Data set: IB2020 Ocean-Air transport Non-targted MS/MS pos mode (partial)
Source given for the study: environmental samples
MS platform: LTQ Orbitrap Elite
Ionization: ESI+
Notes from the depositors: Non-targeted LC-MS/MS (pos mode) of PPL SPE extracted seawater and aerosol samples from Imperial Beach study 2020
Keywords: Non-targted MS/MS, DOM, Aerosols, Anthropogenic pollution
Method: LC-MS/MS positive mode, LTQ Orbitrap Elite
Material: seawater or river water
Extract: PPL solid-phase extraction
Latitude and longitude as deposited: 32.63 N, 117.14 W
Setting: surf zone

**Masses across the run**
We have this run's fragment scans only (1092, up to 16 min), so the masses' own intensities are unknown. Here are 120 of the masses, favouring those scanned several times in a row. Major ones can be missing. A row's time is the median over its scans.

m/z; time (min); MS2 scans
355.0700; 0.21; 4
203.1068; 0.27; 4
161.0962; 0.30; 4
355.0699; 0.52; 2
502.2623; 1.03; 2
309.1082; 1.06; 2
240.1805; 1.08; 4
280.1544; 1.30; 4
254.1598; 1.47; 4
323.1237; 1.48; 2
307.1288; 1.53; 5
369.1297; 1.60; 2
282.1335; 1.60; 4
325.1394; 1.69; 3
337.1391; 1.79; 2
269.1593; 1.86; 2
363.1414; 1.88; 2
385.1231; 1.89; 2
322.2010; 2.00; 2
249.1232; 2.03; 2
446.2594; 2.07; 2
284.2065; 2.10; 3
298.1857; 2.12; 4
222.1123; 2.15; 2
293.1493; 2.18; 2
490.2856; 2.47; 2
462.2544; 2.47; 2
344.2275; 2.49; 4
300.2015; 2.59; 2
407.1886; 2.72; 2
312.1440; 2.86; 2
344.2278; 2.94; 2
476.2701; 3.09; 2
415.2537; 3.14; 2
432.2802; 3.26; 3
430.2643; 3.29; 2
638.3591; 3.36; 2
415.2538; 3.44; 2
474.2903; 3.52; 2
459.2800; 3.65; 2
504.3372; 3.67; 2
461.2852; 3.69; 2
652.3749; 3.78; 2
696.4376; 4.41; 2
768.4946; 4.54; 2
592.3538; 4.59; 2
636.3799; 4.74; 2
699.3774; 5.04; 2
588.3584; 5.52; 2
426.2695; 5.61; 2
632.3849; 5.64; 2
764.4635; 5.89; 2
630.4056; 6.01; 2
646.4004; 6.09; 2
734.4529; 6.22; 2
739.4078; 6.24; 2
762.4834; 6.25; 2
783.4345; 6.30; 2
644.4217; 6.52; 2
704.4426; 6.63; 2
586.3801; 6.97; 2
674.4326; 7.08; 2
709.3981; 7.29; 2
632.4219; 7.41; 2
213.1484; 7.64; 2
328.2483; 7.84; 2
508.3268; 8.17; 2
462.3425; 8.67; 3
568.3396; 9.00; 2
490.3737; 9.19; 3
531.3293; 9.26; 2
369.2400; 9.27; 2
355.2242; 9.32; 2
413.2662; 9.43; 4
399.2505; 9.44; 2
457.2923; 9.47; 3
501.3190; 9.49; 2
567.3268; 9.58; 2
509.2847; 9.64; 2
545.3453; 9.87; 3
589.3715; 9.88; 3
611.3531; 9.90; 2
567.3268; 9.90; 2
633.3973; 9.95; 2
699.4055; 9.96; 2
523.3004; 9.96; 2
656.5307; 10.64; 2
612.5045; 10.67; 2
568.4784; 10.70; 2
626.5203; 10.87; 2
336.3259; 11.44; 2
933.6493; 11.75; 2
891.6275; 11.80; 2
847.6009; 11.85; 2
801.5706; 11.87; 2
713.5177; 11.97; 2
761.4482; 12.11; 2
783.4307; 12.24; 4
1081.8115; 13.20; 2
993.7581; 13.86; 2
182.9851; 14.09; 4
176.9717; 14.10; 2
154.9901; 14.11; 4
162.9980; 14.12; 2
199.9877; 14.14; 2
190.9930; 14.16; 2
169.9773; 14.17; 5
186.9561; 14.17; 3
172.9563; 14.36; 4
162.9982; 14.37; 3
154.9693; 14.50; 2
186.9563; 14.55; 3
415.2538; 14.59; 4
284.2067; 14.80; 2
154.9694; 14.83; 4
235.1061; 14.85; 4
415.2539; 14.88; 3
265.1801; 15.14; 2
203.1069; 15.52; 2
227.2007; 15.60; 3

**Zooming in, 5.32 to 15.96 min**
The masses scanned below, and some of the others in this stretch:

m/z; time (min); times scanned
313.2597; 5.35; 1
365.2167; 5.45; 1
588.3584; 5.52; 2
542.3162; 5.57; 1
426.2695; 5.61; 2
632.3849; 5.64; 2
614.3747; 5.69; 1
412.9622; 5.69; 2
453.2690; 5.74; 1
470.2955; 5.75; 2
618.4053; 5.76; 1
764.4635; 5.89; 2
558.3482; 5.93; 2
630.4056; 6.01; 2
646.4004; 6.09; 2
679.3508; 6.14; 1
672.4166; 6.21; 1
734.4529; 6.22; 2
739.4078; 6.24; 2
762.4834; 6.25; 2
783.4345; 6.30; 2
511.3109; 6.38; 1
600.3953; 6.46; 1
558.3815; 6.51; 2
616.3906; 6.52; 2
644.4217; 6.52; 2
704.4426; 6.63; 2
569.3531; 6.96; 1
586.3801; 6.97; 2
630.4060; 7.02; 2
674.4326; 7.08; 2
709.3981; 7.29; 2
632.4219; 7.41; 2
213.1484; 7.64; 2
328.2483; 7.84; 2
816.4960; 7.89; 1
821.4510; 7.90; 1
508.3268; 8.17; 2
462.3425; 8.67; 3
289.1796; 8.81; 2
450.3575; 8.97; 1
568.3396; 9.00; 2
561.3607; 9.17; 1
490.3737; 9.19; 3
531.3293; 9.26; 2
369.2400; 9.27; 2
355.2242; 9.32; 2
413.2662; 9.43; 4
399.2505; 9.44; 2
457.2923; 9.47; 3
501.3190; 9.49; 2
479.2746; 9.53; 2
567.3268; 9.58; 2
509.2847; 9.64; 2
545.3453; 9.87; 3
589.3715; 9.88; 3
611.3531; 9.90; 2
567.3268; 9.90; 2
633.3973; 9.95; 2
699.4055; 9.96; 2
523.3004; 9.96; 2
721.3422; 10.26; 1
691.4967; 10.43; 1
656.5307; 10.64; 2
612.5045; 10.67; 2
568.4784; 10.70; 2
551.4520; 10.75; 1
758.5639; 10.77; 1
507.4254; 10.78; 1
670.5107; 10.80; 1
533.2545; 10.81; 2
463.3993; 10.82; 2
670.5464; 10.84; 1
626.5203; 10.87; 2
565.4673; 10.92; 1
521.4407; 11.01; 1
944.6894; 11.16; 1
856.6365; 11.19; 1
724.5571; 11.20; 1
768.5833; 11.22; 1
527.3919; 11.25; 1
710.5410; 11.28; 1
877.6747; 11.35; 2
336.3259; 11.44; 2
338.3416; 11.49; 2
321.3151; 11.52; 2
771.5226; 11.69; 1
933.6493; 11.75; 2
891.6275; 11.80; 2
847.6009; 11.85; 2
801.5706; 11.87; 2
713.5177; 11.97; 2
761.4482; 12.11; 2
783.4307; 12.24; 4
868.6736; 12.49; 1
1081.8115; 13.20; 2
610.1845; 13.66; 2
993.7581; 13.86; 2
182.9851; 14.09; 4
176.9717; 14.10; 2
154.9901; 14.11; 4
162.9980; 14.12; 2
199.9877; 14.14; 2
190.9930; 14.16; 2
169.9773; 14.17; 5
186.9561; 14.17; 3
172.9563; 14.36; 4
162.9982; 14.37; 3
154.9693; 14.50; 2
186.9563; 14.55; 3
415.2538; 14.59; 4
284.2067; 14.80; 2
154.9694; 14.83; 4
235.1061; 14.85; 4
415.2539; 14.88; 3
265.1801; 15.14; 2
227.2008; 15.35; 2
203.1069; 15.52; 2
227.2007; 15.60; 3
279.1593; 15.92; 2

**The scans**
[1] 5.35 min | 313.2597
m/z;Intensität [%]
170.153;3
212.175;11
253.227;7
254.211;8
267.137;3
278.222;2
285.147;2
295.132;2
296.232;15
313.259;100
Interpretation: C16H33N4O2+; most likely C16H32N4O2 as [M+H]+. No structure assigned. (p = 0.88).
Peak assignments: 170.153 C10H20NO+; 212.175 C11H22N3O+; 253.227 C15H29N2O+ (loss of CH4N2O); 254.211 C15H28NO2+ (loss of CH5N3); 278.222 C16H28N3O+ (loss of H2O + NH3); 296.232 C16H30N3O2+ (loss of NH3); 313.259 precursor

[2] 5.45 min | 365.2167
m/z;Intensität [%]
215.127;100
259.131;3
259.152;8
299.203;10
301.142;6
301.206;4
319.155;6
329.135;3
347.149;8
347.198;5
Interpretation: C17H33O8+; most likely C17H32O8 as [M+H]+. No structure assigned. (p = 0.92).
Ranked candidates for C17H32O8 [M+H]+: bis[2-(2-hydroxyethoxy)ethyl] nonanedioate, O=C(CCCCCCCC(=O)OCCOCCO)OCCOCCO, p=0.15; O=C(O)CCCCCCCC(=O)OCCOCCOCCOCCO (in silico), p=0.07; something else, p=0.78
Peak assignments: 215.127 C11H19O4+; 259.152 C13H23O5+

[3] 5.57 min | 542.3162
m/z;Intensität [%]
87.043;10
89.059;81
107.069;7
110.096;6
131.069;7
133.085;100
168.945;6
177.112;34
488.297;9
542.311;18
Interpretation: C24H48NO12+; most likely C24H44O12 as [M+NH4]+. No structure assigned. (p = 0.95).
Peak assignments: 87.043 C4H7O2+; 89.059 C4H9O2+; 107.069 C4H11O3+; 131.069 C6H11O3+; 177.112 C8H17O4+; 542.311 precursor

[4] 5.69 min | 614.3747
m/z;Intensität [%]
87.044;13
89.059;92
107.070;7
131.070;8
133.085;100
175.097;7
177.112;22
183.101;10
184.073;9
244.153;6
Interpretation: Composition C28H56NO13+; not identified further. Another ion of the same compound would help confirm this. (p = 0.91).
Peak assignments: 87.044 C4H7O2+; 89.059 C4H9O2+; 107.070 C4H11O3+; 131.070 C6H11O3+; 175.097 C8H15O4+; 177.112 C8H17O4+; 183.101 C10H15O3+; 244.153 C12H22NO4+

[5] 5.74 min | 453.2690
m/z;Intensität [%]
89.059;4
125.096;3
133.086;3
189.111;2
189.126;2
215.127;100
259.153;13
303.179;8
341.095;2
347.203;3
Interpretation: C21H41O10+; most likely C21H40O10 as [M+H]+. No structure assigned. (p = 0.97).
Ranked candidates for C21H40O10 [M+H]+: O=C(CCCCCCCC(=O)OCCOCCOCCO)OCCOCCOCCO (in silico), p=0.09; O=C(O)CCCCCCCC(=O)OCCOCCOCCOCCOCCOCCO (in silico), p=0.04; something else, p=0.87
Peak assignments: 215.127 C11H19O4+; 259.153 C13H23O5+; 303.179 C15H27O6+

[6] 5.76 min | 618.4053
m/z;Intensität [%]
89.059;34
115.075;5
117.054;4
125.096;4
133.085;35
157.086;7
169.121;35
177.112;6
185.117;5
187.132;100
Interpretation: C28H60NO13+; most likely C28H56O13 as [M+NH4]+. No structure assigned. (p = 0.97). Likely class: Fatty Acyls.
Ranked candidates for C28H56O13 [M+NH4]+: O=C(CCCCCCCO)OCCOCCOCCOCCOCCOCCOCCOCCOCCOCCO (in silico), p=0.16; CCCCCC(O)CC(=O)OCCOCCOCCOCCOCCOCCOCCOCCOCCOCCO (in silico), p=0.04; something else, p=0.80
Peak assignments: 89.059 C4H9O2+; 115.075 C6H11O2+; 117.054 C5H9O3+; 125.096 C8H13O+; 157.086 C8H13O3+; 169.121 C10H17O2+; 177.112 C8H17O4+; 185.117 C10H17O3+; 187.132 C10H19O3+

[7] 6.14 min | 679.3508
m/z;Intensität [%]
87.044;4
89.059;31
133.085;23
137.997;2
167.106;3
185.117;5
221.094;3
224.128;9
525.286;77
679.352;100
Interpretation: Fragments with one fitting formula: 89.059 C4H9O2+, 87.044 C4H7O2+. Possible markers: 89.059 (polyethylene glycol unit). No formula scored well. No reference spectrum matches.

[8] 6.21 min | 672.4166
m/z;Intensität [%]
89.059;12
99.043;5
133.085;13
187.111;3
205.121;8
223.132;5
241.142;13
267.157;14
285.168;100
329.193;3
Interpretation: Composition C31H62NO14+; not identified further. Another ion of the same compound would help confirm this. (p = 0.92).
Peak assignments: 89.059 C4H9O2+; 99.043 C5H7O2+; 205.121 C13H17O2+; 223.132 C13H19O3+; 241.142 C13H21O4+; 267.157 C15H23O4+; 285.168 C15H25O5+

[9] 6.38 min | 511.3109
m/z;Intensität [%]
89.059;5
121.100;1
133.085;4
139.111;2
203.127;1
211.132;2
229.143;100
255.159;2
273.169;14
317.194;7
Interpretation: C24H47O11+; most likely C24H46O11 as [M+H]+. No structure assigned. (p = 0.95).
Peak assignments: 89.059 C4H9O2+; 229.143 C12H21O4+; 273.169 C14H25O5+; 317.194 C16H29O6+

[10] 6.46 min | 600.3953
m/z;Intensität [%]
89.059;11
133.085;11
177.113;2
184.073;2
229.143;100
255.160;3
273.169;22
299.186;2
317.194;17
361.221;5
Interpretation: C28H58NO12+; most likely C28H54O12 as [M+NH4]+. No structure assigned. (p = 0.98). Likely class: Fatty Acyls.
Peak assignments: 89.059 C4H9O2+; 229.143 C12H21O4+; 273.169 C14H25O5+; 317.194 C16H29O6+

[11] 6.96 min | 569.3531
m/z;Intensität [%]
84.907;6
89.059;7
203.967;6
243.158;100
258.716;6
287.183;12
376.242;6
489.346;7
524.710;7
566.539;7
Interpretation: Composition C27H53O12+; not identified further. Another ion of the same compound would help confirm this. (p = 0.97).
Peak assignments: 89.059 C4H9O2+; 243.158 C13H23O4+

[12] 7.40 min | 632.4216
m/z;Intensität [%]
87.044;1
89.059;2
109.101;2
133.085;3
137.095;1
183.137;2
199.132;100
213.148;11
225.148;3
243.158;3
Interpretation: C29H62NO13+; most likely C29H58O13 as [M+NH4]+. No structure assigned. (p = 0.92).
Peak assignments: 199.132 C11H19O3+; 213.148 C12H21O3+

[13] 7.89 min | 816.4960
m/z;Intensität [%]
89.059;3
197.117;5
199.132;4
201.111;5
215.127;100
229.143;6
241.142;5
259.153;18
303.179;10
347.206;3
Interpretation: Ion formula probably C38H74NO17+. (p = 0.66).
Ranked candidates for C38H70O17 [M+NH4]+: O=C(O)CCCCCCCC(=O)OCCOCCOCCOCCOCCOCCOCCOCCOCCOCCOC(=O)CCCCCCCC(=O)O (in silico), p=0.20; something else, p=0.80
Peak assignments: 197.117 C11H17O3+; 201.111 C10H17O4+; 215.127 C11H19O4+; 229.143 C12H21O4+; 241.142 C13H21O4+; 259.153 C13H23O5+; 303.179 C15H27O6+

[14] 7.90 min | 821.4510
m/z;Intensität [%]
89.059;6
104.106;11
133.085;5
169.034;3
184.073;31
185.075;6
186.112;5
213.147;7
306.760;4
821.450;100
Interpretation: Fragments with one fitting formula: 104.106 C5H14NO+, 89.059 C4H9O2+. Possible markers: 104.106 (choline), 89.059 (polyethylene glycol unit). No formula scored well. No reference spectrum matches.

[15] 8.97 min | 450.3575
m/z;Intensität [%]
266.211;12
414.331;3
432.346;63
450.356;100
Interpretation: Composition C27H48NO4+; not identified further. (p = 1.00).
Peak assignments: 266.211 C16H28NO2+; 432.346 C27H46NO3+ (loss of H2O); 450.356 precursor

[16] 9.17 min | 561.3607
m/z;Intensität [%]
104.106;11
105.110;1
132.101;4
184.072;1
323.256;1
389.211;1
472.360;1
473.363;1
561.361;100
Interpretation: Fragments with one fitting formula: 132.101 C6H14NO2+, 104.106 C5H14NO+. Possible markers: 104.106 (choline). No formula scored well. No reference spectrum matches.

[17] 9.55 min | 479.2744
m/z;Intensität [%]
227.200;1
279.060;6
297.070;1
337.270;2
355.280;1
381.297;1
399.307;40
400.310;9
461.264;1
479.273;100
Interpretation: C21H45NaO8P+; most likely C21H45O8P as [M+Na]+. No structure assigned. (p = 0.94). Likely class: Organic phosphoric acids and derivatives.
Ranked candidates for C21H45O8P [M+Na]+: CCCCCCCCCCCCCOCCOCCOCCOCCOP(=O)(O)O, p=0.45; CC(C)CCCCCCCCCCOCCOCCOCCOCCOP(=O)(O)O (in silico), p=0.06; something else, p=0.49
Peak assignments: 279.060 C8H17NaO7P+; 337.270 C19H38NaO3+; 399.307 C21H44NaO5+ (loss of HPO3); 479.273 precursor

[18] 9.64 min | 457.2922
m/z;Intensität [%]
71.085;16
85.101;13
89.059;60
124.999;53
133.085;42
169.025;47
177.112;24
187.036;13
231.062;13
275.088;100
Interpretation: Elutes with scan 17, and the two masses fit one molecule, C21H45O8P, as [M+Na]+ there and [M+H]+ here. Tentatively CCCCCCCCCCCCCOCCOCCOCCOCCOP(=O)(O)O or a related isomer (C21H45O8P, [M+H]+). (p = 0.51). Likely class: Organic phosphoric acids and derivatives.
Ranked candidates for C21H45O8P [M+H]+: CCCCCCCCCCCCCOCCOCCOCCOCCOP(=O)(O)O, p=0.32; CC(C)CCCCCCCCCCOCCOCCOCCOCCOP(=O)(O)O (in silico), p=0.03; something else, p=0.65
Peak assignments: 71.085 C5H11+; 85.101 C6H13+; 89.059 C4H9O2+; 124.999 C2H6O4P+; 169.025 C4H10O5P+; 177.112 C8H17O4+; 187.036 C4H12O6P+; 231.062 C6H16O7P+; 275.088 C8H20O8P+

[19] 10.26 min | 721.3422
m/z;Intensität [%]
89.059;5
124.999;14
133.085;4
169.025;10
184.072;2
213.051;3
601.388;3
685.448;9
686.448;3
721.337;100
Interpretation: Fragments with one fitting formula: 89.059 C4H9O2+. Possible markers: 89.059 (polyethylene glycol unit). No formula scored well. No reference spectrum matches.

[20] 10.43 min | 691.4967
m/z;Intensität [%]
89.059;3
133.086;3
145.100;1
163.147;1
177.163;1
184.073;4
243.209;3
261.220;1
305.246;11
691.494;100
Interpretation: Fragments with one fitting formula: 163.147 C12H19+, 145.100 C11H13+, 89.059 C4H9O2+. Possible markers: 89.059 (polyethylene glycol unit). No formula scored well. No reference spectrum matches.

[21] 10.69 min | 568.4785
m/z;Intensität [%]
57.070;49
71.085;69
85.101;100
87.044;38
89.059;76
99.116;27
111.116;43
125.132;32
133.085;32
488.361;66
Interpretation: C30H66NO8+; most likely C30H62O8 as [M+NH4]+. No structure assigned. (p = 0.75).
Ranked candidates for C30H62O8 [M+NH4]+: CCCCCCCCCCCCCCCCOCCOCCOCCOCCOCCOCCOCCO, p=0.44; CCCCCCCCOCCOCCOCCOCCOCCOCCOCCOCCCCCCCC, p=0.06; something else, p=0.50
Peak assignments: 57.070 C4H9+; 71.085 C5H11+; 85.101 C6H13+; 87.044 C4H7O2+; 99.116 C7H15+; 111.116 C8H15+; 125.132 C9H17+

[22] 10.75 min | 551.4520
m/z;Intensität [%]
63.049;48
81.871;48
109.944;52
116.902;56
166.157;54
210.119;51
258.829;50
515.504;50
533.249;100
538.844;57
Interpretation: Ion formula probably C30H63O8+. A better scan would help confirm this.

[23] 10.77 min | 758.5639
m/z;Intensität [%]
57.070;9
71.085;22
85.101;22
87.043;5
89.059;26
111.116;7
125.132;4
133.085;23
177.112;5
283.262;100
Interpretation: Tentatively CCCCCCCCCCCCCCCC(=O)OCCOCCOCCOCCOCCOCCOCCOCCOCCOCCOCCO or a related isomer (C38H76O13, [M+NH4]+). (p = 0.66).
Peak assignments: 57.070 C4H9+; 71.085 C5H11+; 85.101 C6H13+; 87.043 C4H7O2+; 89.059 C4H9O2+; 111.116 C8H15+; 177.112 C8H17O4+; 283.262 C18H35O2+

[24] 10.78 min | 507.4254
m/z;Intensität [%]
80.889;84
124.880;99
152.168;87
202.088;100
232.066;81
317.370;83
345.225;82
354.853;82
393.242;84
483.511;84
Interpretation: Ion formula probably C28H59O7+. A better scan would help confirm this.

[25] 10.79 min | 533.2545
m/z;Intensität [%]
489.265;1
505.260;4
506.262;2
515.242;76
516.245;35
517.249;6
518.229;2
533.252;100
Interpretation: Ion formula probably C33H33N4O3+. (p = 0.60).
Peak assignments: 515.242 C33H31N4O2+ (loss of H2O); 533.252 precursor

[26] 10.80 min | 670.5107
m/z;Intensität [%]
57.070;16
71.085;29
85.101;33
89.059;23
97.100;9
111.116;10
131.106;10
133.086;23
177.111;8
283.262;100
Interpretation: [M+NH4]+ of C34H68O11; probably CCCCCCCCCCCCCCCC(=O)OCCOCCOCCOCCOCCOCCOCCOCCOCCO or a near isomer. (p = 0.71). Likely class: Fatty Acyls.
Peak assignments: 57.070 C4H9+; 71.085 C5H11+; 85.101 C6H13+; 89.059 C4H9O2+; 97.100 C7H13+; 111.116 C8H15+; 131.106 C7H15O2+; 177.111 C8H17O4+; 283.262 C18H35O2+

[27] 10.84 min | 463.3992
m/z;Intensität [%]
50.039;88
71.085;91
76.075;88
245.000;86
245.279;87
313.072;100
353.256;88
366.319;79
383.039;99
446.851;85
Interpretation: Ion formula probably C26H55O6+. Another ion of the same compound would help confirm this.

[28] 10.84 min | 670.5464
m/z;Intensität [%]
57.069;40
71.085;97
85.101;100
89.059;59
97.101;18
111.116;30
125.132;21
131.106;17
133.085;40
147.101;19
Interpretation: C35H76NO10+; most likely C35H72O10 as [M+NH4]+. No structure assigned. (p = 0.94). Likely class: Organooxygen compounds.
Ranked candidates for C35H72O10 [M+NH4]+: CCCCCCCCCCCCOCC(C)OCC(C)OCC(C)OCC(C)OCC(C)OCCOCCOCCOCCO, p=0.07; CCCCCCCCCCCCOCCOCCOCCOCCOCCOCCOCCOCCOCCOCCCCC, p=0.07; CCCCCCCCCCCCOCCOCCOCCOCCOC(C)COC(C)COC(C)COC(C)COC(C)CO, p=0.05; CCCCCCCCCCCCOCCOCCOCCOCCOCCOCCOCCOCCOCCOCC(C)CC, p=0.05; something else, p=0.76
Peak assignments: 57.069 C4H9+; 71.085 C5H11+; 85.101 C6H13+; 97.101 C7H13+; 111.116 C8H15+; 125.132 C9H17+; 131.106 C7H15O2+; 147.101 C7H15O3+

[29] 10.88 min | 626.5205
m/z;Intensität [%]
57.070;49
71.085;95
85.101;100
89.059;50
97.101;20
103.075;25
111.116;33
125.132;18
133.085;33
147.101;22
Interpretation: C33H72NO9+; most likely C33H68O9 as [M+NH4]+. No structure assigned. (p = 0.99). Likely class: Organooxygen compounds.
Ranked candidates for C33H68O9 [M+NH4]+: CCCCCCCCCCCCCOCC(C)OCC(C)OCC(C)OCC(C)OCCOCCOCCOCCO, p=0.22; CCCCCCCCCCCCCCOCC(C)OCC(C)OCC(C)OCCOCCOCCOCCOCCO, p=0.07; CCCCCCCCCCCCOCC(C)OCC(C)OCC(C)OCC(C)OCC(C)OCCOCCOCCO, p=0.04; something else, p=0.67
Peak assignments: 57.070 C4H9+; 71.085 C5H11+; 85.101 C6H13+; 97.101 C7H13+; 103.075 C5H11O2+; 111.116 C8H15+; 125.132 C9H17+; 147.101 C7H15O3+

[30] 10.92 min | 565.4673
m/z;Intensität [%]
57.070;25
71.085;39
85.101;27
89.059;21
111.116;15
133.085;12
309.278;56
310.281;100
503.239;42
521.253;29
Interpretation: Composition C31H65O8+; not identified further. (p = 0.94). Likely class: Organooxygen compounds. A better scan would help confirm this.
Peak assignments: 57.070 C4H9+; 71.085 C5H11+; 85.101 C6H13+; 111.116 C8H15+; 309.278 C20H37O2+

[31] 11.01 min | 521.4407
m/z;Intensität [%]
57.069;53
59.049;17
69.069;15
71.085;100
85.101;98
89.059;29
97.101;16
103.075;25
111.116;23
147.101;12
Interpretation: Ion formula probably C29H61O7+. (p = 0.77).
Peak assignments: 57.069 C4H9+; 59.049 C3H7O+; 69.069 C5H9+; 71.085 C5H11+; 85.101 C6H13+; 97.101 C7H13+; 103.075 C5H11O2+; 111.116 C8H15+; 147.101 C7H15O3+

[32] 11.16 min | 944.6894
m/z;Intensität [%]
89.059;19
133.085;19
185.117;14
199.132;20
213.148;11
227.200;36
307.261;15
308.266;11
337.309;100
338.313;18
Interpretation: Fragments with one fitting formula: 89.059 C4H9O2+. Possible markers: 89.059 (polyethylene glycol unit). No formula scored well. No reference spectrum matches.

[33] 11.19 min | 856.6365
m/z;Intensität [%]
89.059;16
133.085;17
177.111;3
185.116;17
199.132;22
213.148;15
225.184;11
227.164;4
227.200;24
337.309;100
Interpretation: [M+NH4]+ of C44H86O14; probably CCCCCCCCCCCC(=O)OCCOCCOCCOCCOCCOCCOCCOCCOCCOCCOCCOC(=O)CCCCCCCCC or a near isomer. A better scan would help confirm this. (p = 0.70).
Peak assignments: 89.059 C4H9O2+; 185.116 C10H17O3+; 199.132 C11H19O3+; 213.148 C12H21O3+; 225.184 C14H25O2+; 227.200 C14H27O2+; 337.309 C22H41O2+

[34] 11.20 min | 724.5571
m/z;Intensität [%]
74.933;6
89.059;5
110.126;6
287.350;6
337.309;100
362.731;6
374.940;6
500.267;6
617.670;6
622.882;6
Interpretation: Ion formula probably C38H78NO11+. Another ion of the same compound would help confirm this. (p = 0.69).
Peak assignments: 337.309 C22H41O2+

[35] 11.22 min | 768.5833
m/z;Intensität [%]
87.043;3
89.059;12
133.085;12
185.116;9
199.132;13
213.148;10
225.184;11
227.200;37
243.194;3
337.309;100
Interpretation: Tentatively CCCCCCCCCCCC(=O)OCCOCCOCCOCCOCCOCCOCCOCCOCCOC(=O)CCCCCCCCC or a related isomer (C40H78O12, [M+NH4]+). A better scan would help confirm this. (p = 0.66).
Peak assignments: 89.059 C4H9O2+; 185.116 C10H17O3+; 199.132 C11H19O3+; 213.148 C12H21O3+; 225.184 C14H25O2+; 227.200 C14H27O2+; 337.309 C22H41O2+

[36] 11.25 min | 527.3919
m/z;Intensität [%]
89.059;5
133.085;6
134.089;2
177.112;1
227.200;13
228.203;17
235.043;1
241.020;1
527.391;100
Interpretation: Fragments with one fitting formula: 89.059 C4H9O2+. Possible markers: 89.059 (polyethylene glycol unit). No formula scored well. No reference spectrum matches.

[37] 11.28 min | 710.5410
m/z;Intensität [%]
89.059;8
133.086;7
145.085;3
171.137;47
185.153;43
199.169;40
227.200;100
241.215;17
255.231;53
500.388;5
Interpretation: Fragments with one fitting formula: 171.137 C10H19O2+, 89.059 C4H9O2+. Formula candidates: C37H76NO11+ 0.48. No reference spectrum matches.

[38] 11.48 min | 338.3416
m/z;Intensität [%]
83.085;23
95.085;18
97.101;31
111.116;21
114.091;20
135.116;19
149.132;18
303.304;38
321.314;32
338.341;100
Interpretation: C22H43NO, seen as [M+H]+: FA 22:1 amide. (fatty acid amide).
Peak assignments: 83.085 C6H11+; 95.085 C7H11+; 97.101 C7H13+; 111.116 C8H15+; 114.091 C6H12NO+; 135.116 C10H15+; 149.132 C11H17+; 303.304 C22H39+ (loss of H2O + NH3); 321.314 C22H41O+ (loss of NH3); 338.341 precursor

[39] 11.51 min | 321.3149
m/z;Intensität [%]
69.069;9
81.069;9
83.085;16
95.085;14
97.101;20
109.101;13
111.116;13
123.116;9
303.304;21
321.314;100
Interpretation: Comes out with scan 38, and the two masses fit one molecule, C22H43NO, as [M+H]+ there and [M+H-NH3]+ here. That would make the ion C22H41O+.
Peak assignments: 69.069 C5H9+; 81.069 C6H9+; 83.085 C6H11+; 95.085 C7H11+; 97.101 C7H13+; 109.101 C8H13+; 111.116 C8H15+; 123.116 C9H15+; 303.304 C22H39+ (loss of H2O); 321.314 precursor

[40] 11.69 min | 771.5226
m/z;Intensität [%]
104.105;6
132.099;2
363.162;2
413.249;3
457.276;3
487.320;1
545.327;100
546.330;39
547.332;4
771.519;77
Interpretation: Ion formula probably C40H76NaO12+. (p = 0.68).
Peak assignments: 545.327 C26H50NaO10+; 771.519 precursor

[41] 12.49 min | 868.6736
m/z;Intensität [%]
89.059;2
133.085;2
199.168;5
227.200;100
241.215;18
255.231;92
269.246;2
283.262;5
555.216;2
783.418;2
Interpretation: C46H94NO13+; most likely C46H90O13 as [M+NH4]+. No structure assigned. (p = 0.92). Likely class: Glycerolipids.
Ranked candidates for C46H90O13 [M+NH4]+: CCCCCCCCCCCCCC(=O)OCCOCCOCCOCCOCCOCCOCCOCCOCCOCCOC(=O)CCCCCCCCCCC (in silico), p=0.22; something else, p=0.78
Peak assignments: 199.168 C12H23O2+; 227.200 C14H27O2+; 241.215 C15H29O2+; 255.231 C16H31O2+; 283.262 C18H35O2+

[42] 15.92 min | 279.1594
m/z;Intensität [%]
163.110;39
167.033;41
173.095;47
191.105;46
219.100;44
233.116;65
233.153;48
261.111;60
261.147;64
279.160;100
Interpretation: Composition C16H23O4+; not identified further. (p = 0.96).
Ranked candidates for C16H22O4 [M+H]+: 2,3-dibutyl-5,6-dihydroxyterephthalaldehyde, CCCCc1c(C=O)c(O)c(O)c(C=O)c1CCCC, p=0.11; Dibutyl phthalate, CCCCOC(=O)c1ccccc1C(=O)OCCCC, p=0.06; something else, p=0.83
Peak assignments: 163.110 C11H15O+; 167.033 C8H7O4+; 173.095 C12H13O+; 191.105 C12H15O2+ (loss of C4H8O2); 219.100 C13H15O3+ (loss of C3H8O); 233.116 C14H17O3+ (loss of C2H6O); 233.153 C15H21O2+ (loss of CH2O2); 261.147 C16H21O3+ (loss of H2O); 279.160 precursor

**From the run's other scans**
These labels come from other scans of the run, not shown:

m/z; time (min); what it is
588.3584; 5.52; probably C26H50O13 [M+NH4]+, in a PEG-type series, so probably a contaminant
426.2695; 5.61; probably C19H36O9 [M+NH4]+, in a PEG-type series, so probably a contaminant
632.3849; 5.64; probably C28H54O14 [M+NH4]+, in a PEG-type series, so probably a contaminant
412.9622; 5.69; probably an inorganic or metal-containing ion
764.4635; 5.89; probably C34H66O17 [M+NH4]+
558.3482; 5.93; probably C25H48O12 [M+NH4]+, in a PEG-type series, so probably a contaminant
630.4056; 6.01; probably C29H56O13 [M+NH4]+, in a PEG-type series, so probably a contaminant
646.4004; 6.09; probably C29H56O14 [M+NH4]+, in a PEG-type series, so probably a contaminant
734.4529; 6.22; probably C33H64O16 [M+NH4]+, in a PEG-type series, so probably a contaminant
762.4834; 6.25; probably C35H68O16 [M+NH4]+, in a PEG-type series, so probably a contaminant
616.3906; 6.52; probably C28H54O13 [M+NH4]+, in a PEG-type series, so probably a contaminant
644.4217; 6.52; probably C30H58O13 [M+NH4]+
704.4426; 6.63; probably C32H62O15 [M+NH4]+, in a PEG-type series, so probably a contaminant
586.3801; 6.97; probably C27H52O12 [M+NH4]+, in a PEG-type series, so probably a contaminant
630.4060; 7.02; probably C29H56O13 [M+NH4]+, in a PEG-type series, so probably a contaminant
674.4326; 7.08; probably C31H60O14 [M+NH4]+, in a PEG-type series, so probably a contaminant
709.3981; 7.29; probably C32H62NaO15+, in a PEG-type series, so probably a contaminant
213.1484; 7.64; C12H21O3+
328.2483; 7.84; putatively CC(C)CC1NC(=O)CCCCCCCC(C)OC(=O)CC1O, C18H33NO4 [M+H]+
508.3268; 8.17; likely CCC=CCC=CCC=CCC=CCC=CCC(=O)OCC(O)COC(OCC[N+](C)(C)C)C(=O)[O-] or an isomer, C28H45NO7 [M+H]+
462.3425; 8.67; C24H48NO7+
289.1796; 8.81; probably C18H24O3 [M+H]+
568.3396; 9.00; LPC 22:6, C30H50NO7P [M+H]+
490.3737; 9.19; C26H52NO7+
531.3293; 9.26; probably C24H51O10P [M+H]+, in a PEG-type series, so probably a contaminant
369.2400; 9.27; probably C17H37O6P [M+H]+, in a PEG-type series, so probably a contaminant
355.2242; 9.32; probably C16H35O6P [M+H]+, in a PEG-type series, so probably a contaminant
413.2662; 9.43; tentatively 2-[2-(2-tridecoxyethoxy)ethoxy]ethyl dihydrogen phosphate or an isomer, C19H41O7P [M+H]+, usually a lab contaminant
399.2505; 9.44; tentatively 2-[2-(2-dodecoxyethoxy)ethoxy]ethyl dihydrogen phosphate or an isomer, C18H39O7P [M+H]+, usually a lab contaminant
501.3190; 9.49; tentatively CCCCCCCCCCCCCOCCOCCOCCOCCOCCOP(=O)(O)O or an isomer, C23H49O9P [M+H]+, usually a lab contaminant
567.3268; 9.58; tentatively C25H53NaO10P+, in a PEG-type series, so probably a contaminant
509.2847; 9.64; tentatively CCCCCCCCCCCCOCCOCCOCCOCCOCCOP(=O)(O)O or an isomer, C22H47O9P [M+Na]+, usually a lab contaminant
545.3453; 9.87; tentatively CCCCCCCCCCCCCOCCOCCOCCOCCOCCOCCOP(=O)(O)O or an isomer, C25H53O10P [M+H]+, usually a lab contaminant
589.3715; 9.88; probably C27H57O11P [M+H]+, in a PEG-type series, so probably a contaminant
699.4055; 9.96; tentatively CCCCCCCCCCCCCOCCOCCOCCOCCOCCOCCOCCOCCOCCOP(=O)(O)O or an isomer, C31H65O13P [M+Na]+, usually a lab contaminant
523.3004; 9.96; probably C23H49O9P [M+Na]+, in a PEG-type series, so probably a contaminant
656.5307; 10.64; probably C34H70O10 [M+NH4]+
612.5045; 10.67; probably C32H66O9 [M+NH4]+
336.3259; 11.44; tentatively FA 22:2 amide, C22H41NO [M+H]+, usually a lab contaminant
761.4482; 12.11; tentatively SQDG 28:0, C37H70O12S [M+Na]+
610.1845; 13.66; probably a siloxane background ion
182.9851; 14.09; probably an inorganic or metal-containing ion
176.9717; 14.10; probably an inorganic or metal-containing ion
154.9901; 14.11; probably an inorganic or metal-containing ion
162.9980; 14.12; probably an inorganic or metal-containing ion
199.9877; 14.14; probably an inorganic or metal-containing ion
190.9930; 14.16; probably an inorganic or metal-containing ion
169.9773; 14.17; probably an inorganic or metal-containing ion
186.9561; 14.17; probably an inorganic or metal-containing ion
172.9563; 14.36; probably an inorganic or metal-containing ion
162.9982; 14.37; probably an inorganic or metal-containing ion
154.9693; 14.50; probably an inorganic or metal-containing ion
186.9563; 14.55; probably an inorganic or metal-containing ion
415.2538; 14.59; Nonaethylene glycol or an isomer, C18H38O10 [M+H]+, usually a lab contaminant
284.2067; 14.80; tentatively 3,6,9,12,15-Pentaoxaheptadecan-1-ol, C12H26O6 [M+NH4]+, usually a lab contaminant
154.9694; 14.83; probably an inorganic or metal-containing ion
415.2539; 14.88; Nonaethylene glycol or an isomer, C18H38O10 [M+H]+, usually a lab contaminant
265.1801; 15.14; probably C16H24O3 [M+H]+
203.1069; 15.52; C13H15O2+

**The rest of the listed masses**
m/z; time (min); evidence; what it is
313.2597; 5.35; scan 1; probably C16H32N4O2 [M+H]+
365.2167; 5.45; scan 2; probably C17H32O8 [M+H]+
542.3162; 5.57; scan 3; probably C24H44O12 [M+NH4]+
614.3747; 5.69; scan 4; probably C28H56NO13+
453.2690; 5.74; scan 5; probably C21H40O10 [M+H]+
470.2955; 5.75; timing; probably [M+NH4]+ of the molecule that gives 453.2690 (C21H40O10)
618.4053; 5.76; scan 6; probably C28H56O13 [M+NH4]+
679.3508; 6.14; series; likely a PEG-type polymer or detergent, one of a series 44.026 Da apart in neutral mass
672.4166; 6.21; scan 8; probably C31H62NO14+
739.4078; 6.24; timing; probably [M+Na]+ of the molecule that gives 734.4529 (C33H64O16), in a PEG-type series, so probably a contaminant
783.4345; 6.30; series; likely a PEG-type polymer or detergent, one of a series 44.026 Da apart in neutral mass
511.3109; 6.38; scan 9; probably C24H46O11 [M+H]+
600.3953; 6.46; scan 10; probably C28H54O12 [M+NH4]+
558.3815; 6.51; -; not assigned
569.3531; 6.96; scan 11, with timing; probably [M+H]+ of the molecule that gives 586.3801 (C27H52O12), in a PEG-type series, so probably a contaminant
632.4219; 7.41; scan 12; probably C29H58O13 [M+NH4]+
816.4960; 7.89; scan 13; tentatively C38H74NO17+
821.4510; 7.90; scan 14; not assigned
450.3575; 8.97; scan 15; C27H48NO4+
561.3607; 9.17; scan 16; not assigned
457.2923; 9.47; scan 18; tentatively CCCCCCCCCCCCCOCCOCCOCCOCCOP(=O)(O)O or an isomer, C21H45O8P [M+H]+, usually a lab contaminant
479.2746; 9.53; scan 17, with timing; probably [M+Na]+ of the molecule that gives 457.2923 (tentatively CCCCCCCCCCCCCOCCOCCOCCOCCOP(=O)(O)O or an isomer), usually a lab contaminant
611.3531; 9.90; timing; probably [M+Na]+ of the molecule that gives 589.3715 (C27H57O11P), in a PEG-type series, so probably a contaminant
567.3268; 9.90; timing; probably [M+Na]+ of the molecule that gives 545.3453 (tentatively CCCCCCCCCCCCCOCCOCCOCCOCCOCCOCCOP(=O)(O)O or an isomer), usually a lab contaminant
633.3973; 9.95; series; likely a PEG-type polymer or detergent, one of a series 44.026 Da apart in neutral mass
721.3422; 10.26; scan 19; not assigned
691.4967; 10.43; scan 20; not assigned
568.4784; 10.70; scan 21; probably C30H62O8 [M+NH4]+
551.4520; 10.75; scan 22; tentatively C30H63O8+
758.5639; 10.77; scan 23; tentatively CCCCCCCCCCCCCCCC(=O)OCCOCCOCCOCCOCCOCCOCCOCCOCCOCCOCCO or an isomer, C38H76O13 [M+NH4]+, usually a lab contaminant
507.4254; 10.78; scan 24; tentatively C28H59O7+
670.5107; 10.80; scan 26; likely CCCCCCCCCCCCCCCC(=O)OCCOCCOCCOCCOCCOCCOCCOCCOCCO or an isomer, C34H68O11 [M+NH4]+, usually a lab contaminant
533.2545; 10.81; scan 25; tentatively C33H33N4O3+
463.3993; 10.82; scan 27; tentatively C26H55O6+
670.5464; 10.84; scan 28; probably C35H72O10 [M+NH4]+
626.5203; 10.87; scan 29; probably C33H68O9 [M+NH4]+
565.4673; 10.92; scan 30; probably C31H65O8+
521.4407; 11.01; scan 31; tentatively C29H61O7+
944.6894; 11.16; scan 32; not assigned
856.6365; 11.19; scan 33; likely CCCCCCCCCCCC(=O)OCCOCCOCCOCCOCCOCCOCCOCCOCCOCCOCCOC(=O)CCCCCCCCC or an isomer, C44H86O14 [M+NH4]+, usually a lab contaminant
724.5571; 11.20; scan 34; tentatively C38H78NO11+
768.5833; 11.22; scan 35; tentatively CCCCCCCCCCCC(=O)OCCOCCOCCOCCOCCOCCOCCOCCOCCOC(=O)CCCCCCCCC or an isomer, C40H78O12 [M+NH4]+, usually a lab contaminant
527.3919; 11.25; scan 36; not assigned
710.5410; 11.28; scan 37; not assigned
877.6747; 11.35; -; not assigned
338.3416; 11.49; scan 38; putatively FA 22:1 amide, C22H43NO [M+H]+, usually a lab contaminant
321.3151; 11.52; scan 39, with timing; probably [M+H-NH3]+ of the molecule that gives 338.3416 (putatively FA 22:1 amide), usually a lab contaminant
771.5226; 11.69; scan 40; tentatively C40H76NaO12+, in a PEG-type series, so probably a contaminant
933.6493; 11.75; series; likely a PEG-type polymer or detergent, one of a series 44.026 Da apart in neutral mass
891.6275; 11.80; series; likely a PEG-type polymer or detergent, one of a series 44.026 Da apart in neutral mass
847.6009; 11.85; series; likely a PEG-type polymer or detergent, one of a series 44.026 Da apart in neutral mass
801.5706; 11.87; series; likely a PEG-type polymer or detergent, one of a series 44.026 Da apart in neutral mass
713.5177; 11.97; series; likely a PEG-type polymer or detergent, one of a series 44.026 Da apart in neutral mass
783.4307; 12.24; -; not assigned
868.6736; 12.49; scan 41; probably C46H90O13 [M+NH4]+
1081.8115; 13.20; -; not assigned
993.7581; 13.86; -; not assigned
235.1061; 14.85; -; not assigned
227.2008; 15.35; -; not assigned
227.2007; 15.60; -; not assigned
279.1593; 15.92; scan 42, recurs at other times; C16H23O4+ (perhaps background, or a peak's tail)

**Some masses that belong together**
- At 5.74 min, 2 masses probably come from one molecule, C21H40O10: 453.2690 [M+H]+ and 470.2955 [M+NH4]+.
- At 6.22 min, 2 masses probably come from one molecule, C33H64O16, in a PEG-type series, so probably a contaminant: 734.4529 [M+NH4]+ and 739.4078 [M+Na]+.
- At 6.97 min, 2 masses probably come from one molecule, C27H52O12, in a PEG-type series, so probably a contaminant: 586.3801 [M+NH4]+ and 569.3531 [M+H]+.
- At 9.47 min, 2 masses probably come from one molecule, tentatively CCCCCCCCCCCCCOCCOCCOCCOCCOP(=O)(O)O or an isomer (C21H45O8P), usually a lab contaminant: 457.2923 [M+H]+ and 479.2746 [M+Na]+.
- At 9.87 min, 2 masses probably come from one molecule, tentatively CCCCCCCCCCCCCOCCOCCOCCOCCOCCOCCOP(=O)(O)O or an isomer (C25H53O10P), usually a lab contaminant: 545.3453 [M+H]+ and 567.3268 [M+Na]+.
- At 9.88 min, 2 masses probably come from one molecule, C27H57O11P, in a PEG-type series, so probably a contaminant: 589.3715 [M+H]+ and 611.3531 [M+Na]+.
- At 11.49 min, 2 masses probably come from one molecule, putatively FA 22:1 amide (C22H43NO), usually a lab contaminant: 338.3416 [M+H]+ and 321.3151 [M+H-NH3]+.